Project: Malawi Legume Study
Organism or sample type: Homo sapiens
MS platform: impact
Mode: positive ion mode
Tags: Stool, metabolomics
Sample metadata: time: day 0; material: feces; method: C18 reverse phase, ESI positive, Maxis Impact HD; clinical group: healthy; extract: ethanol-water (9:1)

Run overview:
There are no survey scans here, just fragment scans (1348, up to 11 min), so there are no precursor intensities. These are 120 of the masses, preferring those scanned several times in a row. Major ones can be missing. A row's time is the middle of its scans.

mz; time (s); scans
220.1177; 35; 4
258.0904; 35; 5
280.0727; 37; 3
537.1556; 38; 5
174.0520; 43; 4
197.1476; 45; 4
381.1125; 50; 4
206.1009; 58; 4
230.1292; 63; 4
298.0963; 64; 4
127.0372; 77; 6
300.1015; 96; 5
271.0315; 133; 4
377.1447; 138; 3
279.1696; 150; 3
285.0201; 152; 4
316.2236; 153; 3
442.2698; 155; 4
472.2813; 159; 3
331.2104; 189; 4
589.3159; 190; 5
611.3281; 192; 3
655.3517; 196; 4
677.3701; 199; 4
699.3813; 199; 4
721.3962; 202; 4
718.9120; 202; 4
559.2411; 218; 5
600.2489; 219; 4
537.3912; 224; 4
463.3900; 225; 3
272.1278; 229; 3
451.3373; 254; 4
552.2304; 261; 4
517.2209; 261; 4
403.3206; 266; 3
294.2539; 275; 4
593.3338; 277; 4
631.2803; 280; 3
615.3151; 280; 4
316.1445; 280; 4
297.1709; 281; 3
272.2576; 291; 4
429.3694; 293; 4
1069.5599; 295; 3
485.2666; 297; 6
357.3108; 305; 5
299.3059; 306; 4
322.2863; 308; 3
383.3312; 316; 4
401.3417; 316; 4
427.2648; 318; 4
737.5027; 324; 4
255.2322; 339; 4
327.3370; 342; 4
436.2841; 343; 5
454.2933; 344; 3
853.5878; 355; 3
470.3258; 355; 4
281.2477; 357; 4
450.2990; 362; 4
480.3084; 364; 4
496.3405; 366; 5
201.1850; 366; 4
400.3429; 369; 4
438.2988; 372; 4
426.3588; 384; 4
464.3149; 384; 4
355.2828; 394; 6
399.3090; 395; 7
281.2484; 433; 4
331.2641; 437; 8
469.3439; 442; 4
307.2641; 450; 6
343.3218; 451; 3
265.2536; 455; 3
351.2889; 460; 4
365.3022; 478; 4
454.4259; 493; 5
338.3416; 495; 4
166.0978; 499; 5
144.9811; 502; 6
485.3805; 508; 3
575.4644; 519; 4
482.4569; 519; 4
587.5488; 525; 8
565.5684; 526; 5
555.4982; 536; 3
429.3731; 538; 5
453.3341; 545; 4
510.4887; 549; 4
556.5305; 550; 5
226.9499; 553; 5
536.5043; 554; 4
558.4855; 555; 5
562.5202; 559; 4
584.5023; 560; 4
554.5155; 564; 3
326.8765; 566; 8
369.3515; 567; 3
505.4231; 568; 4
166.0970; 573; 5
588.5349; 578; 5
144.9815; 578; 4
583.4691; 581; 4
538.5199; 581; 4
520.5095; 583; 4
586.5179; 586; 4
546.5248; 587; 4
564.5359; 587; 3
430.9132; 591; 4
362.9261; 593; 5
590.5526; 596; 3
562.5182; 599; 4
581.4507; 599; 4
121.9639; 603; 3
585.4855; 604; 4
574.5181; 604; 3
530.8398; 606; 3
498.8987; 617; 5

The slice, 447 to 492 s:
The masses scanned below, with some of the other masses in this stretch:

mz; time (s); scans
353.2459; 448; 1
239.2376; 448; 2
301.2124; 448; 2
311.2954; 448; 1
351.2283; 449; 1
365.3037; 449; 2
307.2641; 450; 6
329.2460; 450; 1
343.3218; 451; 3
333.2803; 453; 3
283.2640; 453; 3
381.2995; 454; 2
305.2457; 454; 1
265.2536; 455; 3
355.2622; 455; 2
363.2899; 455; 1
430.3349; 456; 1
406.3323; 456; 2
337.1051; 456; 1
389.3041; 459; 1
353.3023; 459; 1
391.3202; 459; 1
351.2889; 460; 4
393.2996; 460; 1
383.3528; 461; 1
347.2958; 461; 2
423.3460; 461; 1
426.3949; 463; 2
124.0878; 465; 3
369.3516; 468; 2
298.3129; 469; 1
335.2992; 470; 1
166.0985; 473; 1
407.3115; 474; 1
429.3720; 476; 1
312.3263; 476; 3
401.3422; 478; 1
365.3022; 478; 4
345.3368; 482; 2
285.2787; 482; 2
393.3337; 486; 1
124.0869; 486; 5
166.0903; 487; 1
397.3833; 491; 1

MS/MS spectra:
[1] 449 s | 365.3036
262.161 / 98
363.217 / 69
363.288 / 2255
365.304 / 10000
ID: Ion formula probably C23H41O3+. A better scan would help confirm this.

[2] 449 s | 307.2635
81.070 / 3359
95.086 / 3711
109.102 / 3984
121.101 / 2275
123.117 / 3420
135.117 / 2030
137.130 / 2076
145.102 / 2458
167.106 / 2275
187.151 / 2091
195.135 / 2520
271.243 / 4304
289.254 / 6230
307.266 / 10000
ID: Precursor loses 2 H2O to 271.243. By mass alone: 135.117 C10H15+, 123.117 C9H15+, 121.101 C9H13+, 95.086 C7H11+, 81.070 C6H9+.

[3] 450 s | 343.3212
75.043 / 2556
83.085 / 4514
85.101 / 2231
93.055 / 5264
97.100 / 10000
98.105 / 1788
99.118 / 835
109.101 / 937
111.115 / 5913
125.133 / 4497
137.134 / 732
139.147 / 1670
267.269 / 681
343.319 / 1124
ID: Probably MG O-18:1, C21H42O3, as [M+H]+. (p = 0.72).
Assigned peaks:
  75.043 C3H7O2+
  83.085 C6H11+
  85.101 C6H13+
  93.055 C3H9O3+
  97.100 C7H13+
  109.101 C8H13+
  125.133 C9H17+
  139.147 C10H19+
  267.269 C18H35O+ (C3H8O2 lost)
  343.319 precursor

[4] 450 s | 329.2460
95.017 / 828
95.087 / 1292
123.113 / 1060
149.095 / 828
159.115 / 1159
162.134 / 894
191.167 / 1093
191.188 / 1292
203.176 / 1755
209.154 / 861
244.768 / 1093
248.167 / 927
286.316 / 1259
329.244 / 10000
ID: A weak lead: FA 20:3, C20H34O2, [M+Na]+.

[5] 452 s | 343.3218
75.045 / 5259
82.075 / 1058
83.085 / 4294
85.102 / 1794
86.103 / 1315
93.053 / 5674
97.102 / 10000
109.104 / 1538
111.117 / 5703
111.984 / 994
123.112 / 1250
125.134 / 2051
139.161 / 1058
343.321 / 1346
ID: A weak lead: MG O-18:1, C21H42O3, [M+H]+. A better scan would help confirm this. (p = 0.54).
Assigned peaks:
  75.045 C3H7O2+
  83.085 C6H11+
  85.102 C6H13+
  97.102 C7H13+
  111.117 C8H15+

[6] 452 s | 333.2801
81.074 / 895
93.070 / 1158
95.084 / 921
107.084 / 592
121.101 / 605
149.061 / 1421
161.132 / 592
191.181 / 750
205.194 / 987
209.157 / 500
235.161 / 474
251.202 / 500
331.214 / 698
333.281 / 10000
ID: By mass alone: 161.132 C12H17+, 121.101 C9H13+, 93.070 C7H9+.

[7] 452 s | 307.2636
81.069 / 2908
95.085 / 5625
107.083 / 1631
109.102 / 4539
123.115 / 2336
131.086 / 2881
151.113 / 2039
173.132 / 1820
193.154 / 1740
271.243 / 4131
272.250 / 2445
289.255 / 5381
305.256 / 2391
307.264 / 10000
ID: Elutes with scan 4, and together they fit one molecule, C20H34O2, as [M+Na]+ there and [M+H]+ here. That would make the ion C20H35O2+.

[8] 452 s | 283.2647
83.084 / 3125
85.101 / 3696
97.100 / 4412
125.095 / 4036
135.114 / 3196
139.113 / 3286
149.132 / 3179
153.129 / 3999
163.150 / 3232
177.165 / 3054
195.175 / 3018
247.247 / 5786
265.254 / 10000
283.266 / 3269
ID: Ion formula C18H35O2+; adduct and structure open. A better scan would help confirm this.

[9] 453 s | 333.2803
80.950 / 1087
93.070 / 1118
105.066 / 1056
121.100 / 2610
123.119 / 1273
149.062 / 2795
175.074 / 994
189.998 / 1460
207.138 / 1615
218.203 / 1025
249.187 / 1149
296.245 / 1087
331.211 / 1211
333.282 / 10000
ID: By mass alone: 121.100 C9H13+, 93.070 C7H9+.

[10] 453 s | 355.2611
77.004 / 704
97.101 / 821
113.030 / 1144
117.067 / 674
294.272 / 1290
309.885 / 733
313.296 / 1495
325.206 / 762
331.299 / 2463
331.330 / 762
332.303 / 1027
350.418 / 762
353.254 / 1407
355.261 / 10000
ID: Ion formula C22H36NaO2+; adduct and structure open. Another ion of the same compound would help confirm this.

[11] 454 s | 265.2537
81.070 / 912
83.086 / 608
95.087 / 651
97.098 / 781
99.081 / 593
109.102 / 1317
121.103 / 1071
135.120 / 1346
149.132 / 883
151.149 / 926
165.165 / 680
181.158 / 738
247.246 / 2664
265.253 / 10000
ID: Ion formula C18H33O+; adduct and structure open.

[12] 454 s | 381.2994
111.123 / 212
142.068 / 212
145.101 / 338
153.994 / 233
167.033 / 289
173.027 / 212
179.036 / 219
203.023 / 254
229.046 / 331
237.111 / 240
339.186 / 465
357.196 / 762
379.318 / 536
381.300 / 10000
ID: Ion formula probably C23H41O4+. A better scan would help confirm this.

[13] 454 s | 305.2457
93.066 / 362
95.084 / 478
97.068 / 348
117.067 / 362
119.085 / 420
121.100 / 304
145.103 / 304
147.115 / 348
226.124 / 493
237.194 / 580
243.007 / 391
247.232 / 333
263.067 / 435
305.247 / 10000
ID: Ion formula probably C20H33O2+. A better scan would help confirm this.

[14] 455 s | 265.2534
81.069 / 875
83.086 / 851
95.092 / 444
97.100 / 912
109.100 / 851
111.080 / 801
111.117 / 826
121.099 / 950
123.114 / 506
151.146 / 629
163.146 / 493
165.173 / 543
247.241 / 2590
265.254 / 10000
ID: Likely formula C18H34O2 ([M+H-H2O]+, ion C18H33O+).

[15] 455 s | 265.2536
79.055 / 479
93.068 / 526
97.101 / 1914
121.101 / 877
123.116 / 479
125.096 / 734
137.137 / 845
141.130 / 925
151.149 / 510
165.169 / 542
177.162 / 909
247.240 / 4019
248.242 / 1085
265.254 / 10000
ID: Formula candidates: C18H33O+ 0.91. If C18H33O+: peaks explained: 247.240 C18H31+, 177.162 C13H21+, 125.096 C8H13O+, 123.116 C9H15+, 121.101 C9H13+, 97.101 C7H13+, 79.055 C6H7+.

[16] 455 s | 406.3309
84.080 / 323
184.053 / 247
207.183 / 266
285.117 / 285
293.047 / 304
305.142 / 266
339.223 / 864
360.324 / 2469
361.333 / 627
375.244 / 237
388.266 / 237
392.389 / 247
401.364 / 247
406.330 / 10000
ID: Likely formula C25H43NO3 ([M+H]+, ion C25H44NO3+). (p = 0.80).
Assigned peaks:
  84.080 C5H10N+
  360.324 C24H42NO+ (CH2O2 lost)
  361.333 C24H43NO+•
  406.330 precursor

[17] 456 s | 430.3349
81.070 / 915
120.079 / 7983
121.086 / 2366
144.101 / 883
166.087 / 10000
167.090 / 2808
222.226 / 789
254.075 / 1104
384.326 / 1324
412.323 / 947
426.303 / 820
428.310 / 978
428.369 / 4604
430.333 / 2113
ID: Ion formula C27H44NO3+; adduct and structure open. A better scan would help confirm this. (p = 0.94).
Assigned peaks:
  81.070 C6H9+
  121.086 C5H13O3+
  144.101 C7H14NO2+
  166.087 C9H12NO2+
  384.326 C26H42NO+ (CH2O2 lost)
  430.333 precursor

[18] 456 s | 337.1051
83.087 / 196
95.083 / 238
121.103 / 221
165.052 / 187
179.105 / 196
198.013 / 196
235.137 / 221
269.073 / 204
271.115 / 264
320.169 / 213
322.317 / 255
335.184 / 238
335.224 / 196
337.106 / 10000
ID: Ion formula probably C18H18NaO5+. Another ion of the same compound would help confirm this.

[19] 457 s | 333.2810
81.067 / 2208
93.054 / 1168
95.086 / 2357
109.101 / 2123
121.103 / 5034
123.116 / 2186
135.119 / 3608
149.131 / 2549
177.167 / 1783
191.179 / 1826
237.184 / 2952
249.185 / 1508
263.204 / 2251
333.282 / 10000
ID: By mass alone: 123.116 C9H15+, 109.101 C8H13+, 95.086 C7H11+, 93.054 C3H9O3+.

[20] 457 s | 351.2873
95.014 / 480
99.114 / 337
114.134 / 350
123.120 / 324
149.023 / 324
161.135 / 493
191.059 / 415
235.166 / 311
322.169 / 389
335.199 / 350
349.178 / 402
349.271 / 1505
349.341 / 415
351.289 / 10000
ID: Ion formula probably C22H39O3+. A better scan would help confirm this.

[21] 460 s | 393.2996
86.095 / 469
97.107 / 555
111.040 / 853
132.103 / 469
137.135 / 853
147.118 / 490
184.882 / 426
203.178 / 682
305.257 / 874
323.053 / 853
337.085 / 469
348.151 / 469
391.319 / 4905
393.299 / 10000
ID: Ion formula probably C24H41O4+. A better scan would help confirm this.

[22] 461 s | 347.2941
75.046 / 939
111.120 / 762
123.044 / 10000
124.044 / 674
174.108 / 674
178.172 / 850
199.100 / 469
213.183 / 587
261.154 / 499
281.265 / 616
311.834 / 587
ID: Ion formula probably C23H39O2+. A better scan would help confirm this. (p = 0.76).
Assigned peaks:
  123.044 C7H7O2+
  213.183 C13H25O2+ (C10H14 lost)
Chance of each structure for C23H38O2 [M+H]+:
  4-[(Z)-heptadec-10-enyl]benzene-1,2-diol, CCCCCCC=CCCCCCCCCCc1ccc(O)c(O)c1, p=0.12
  5-(heptadec-12-enyl)resorcinol, CCCCC=CCCCCCCCCCCCc1cc(O)cc(O)c1, p=0.04
  5-[(Z)-heptadec-8-enyl]benzene-1,3-diol, CCCCCCCCC=CCCCCCCCc1cc(O)cc(O)c1, p=0.04
  other, p=0.80

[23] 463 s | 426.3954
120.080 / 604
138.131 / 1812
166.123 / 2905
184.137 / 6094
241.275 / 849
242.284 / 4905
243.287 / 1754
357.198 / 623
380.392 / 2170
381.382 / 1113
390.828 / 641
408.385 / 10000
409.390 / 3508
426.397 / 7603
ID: Precursor loses H2O to 408.385. By mass alone: 166.123 C10H16NO+, 120.080 C8H10N+.

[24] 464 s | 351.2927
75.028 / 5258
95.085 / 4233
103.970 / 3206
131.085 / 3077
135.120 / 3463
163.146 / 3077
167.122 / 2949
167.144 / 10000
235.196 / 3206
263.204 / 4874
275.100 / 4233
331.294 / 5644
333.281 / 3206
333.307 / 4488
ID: Precursor loses H2O to 333.281. By mass alone: 131.085 C10H11+, 95.085 C7H11+.

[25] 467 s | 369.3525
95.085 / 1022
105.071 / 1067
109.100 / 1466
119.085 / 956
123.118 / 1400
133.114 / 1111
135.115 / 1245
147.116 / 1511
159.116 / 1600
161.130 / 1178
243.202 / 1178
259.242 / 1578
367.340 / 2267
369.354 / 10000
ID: By mass alone: 159.116 C12H15+, 147.116 C11H15+, 123.118 C9H15+, 119.085 C9H11+, 109.100 C8H13+, 95.085 C7H11+.

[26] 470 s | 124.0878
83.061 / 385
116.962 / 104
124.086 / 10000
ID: Ion formula probably C6H10N3+. A better scan would help confirm this.

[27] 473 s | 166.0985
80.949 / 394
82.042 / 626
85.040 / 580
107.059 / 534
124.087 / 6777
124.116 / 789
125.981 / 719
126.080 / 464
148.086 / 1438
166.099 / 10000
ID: Precursor loses H2O to 148.086, C2H2O to 124.087. Formula candidates: C8H12N3O+ 0.53. Top candidate: [M+H]+ of C8H11N3O. If C8H12N3O+: assigned ions: 148.086 C8H10N3+, 124.087 C6H10N3+, 85.040 C3H5N2O+.

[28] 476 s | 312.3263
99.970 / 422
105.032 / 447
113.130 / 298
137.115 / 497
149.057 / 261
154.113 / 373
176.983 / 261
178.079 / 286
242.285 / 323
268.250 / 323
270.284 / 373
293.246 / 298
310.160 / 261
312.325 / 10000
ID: Ion formula probably C20H42NO+. A better scan would help confirm this.

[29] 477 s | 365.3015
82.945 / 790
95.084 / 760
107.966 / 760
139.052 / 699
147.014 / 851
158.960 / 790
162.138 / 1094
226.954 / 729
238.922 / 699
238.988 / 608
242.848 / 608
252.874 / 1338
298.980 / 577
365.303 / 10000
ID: Ion formula probably C21H42NaO3+. Another ion of the same compound would help confirm this.

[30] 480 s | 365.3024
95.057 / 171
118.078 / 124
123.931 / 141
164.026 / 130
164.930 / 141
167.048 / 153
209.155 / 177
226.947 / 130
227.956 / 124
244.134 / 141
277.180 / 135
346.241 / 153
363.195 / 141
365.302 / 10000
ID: Ion formula probably C21H42NaO3+. Another ion of the same compound would help confirm this.

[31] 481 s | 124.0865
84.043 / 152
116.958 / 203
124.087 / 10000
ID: Ion formula C6H10N3+; adduct and structure open. A better scan would help confirm this.

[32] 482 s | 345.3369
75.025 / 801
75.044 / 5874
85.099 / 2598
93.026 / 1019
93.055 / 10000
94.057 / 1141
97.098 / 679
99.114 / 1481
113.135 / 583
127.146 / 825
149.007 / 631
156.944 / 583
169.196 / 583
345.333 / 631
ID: Probably MG O-18:0, C21H44O3, as [M+H]+. A better scan would help confirm this. (p = 0.82).
Assigned peaks:
  75.044 C3H7O2+
  93.055 C3H9O3+
  345.333 precursor

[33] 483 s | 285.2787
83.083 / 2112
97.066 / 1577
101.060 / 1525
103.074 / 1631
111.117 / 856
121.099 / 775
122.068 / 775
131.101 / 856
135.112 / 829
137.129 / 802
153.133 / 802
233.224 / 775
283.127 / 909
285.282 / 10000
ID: By mass alone: 111.117 C8H15+, 101.060 C5H9O2+.

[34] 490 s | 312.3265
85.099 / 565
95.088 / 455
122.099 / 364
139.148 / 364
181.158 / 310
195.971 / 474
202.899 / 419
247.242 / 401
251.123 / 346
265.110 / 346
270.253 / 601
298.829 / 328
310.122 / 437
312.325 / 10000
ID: Ion formula probably C20H42NO+. A better scan would help confirm this.

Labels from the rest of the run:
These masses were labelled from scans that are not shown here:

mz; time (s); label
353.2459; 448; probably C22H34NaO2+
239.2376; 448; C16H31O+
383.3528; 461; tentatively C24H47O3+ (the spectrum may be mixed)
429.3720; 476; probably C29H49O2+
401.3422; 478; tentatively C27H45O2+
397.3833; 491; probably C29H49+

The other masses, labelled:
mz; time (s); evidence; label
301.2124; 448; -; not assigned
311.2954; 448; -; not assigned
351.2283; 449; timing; probably [M+2Na-H]+ of the molecule that gives 329.2460 (tentatively FA 20:3)
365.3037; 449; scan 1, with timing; tentatively C23H41O3+, though it may just be [M+Na]+ of the molecule that gives 343.3218 (likely MG O-18:1)
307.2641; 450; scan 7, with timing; probably [M+H]+ of the molecule that gives 329.2460 (tentatively FA 20:3)
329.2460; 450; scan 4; tentatively FA 20:3, C20H34O2 [M+Na]+
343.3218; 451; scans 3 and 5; likely MG O-18:1, C21H42O3 [M+H]+
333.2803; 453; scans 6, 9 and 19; not assigned
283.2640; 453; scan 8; probably C18H35O2+
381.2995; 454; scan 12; tentatively C23H41O4+
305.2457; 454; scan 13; tentatively C20H33O2+
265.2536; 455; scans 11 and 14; probably C18H34O2 [M+H-H2O]+
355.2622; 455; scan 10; probably C22H36NaO2+
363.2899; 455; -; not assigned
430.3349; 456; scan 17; probably C27H44NO3+
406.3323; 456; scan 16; probably C25H43NO3 [M+H]+
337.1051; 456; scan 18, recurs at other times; tentatively C18H18NaO5+ (perhaps background, or a peak's tail)
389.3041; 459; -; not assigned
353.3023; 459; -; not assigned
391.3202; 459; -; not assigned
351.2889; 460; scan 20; tentatively C22H39O3+
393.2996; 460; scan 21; tentatively C24H41O4+
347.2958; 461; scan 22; tentatively C23H39O2+
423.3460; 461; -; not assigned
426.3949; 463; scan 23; not assigned
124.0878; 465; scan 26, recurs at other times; tentatively C6H10N3+ (perhaps background, or a peak's tail)
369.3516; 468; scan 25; not assigned
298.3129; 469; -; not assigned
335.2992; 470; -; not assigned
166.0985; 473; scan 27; not assigned
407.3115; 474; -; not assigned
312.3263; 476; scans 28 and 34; tentatively C20H42NO+
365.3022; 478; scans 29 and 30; tentatively C21H42NaO3+
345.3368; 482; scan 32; likely MG O-18:0, C21H44O3 [M+H]+
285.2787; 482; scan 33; not assigned
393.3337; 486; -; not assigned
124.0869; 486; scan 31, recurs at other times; probably C6H10N3+ (perhaps background, or a peak's tail)
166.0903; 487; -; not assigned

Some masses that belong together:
- At 450 s, 3 masses probably come from one molecule, tentatively FA 20:3 (C20H34O2): 329.2460 [M+Na]+, 307.2641 [M+H]+ and 351.2283 [M+2Na-H]+.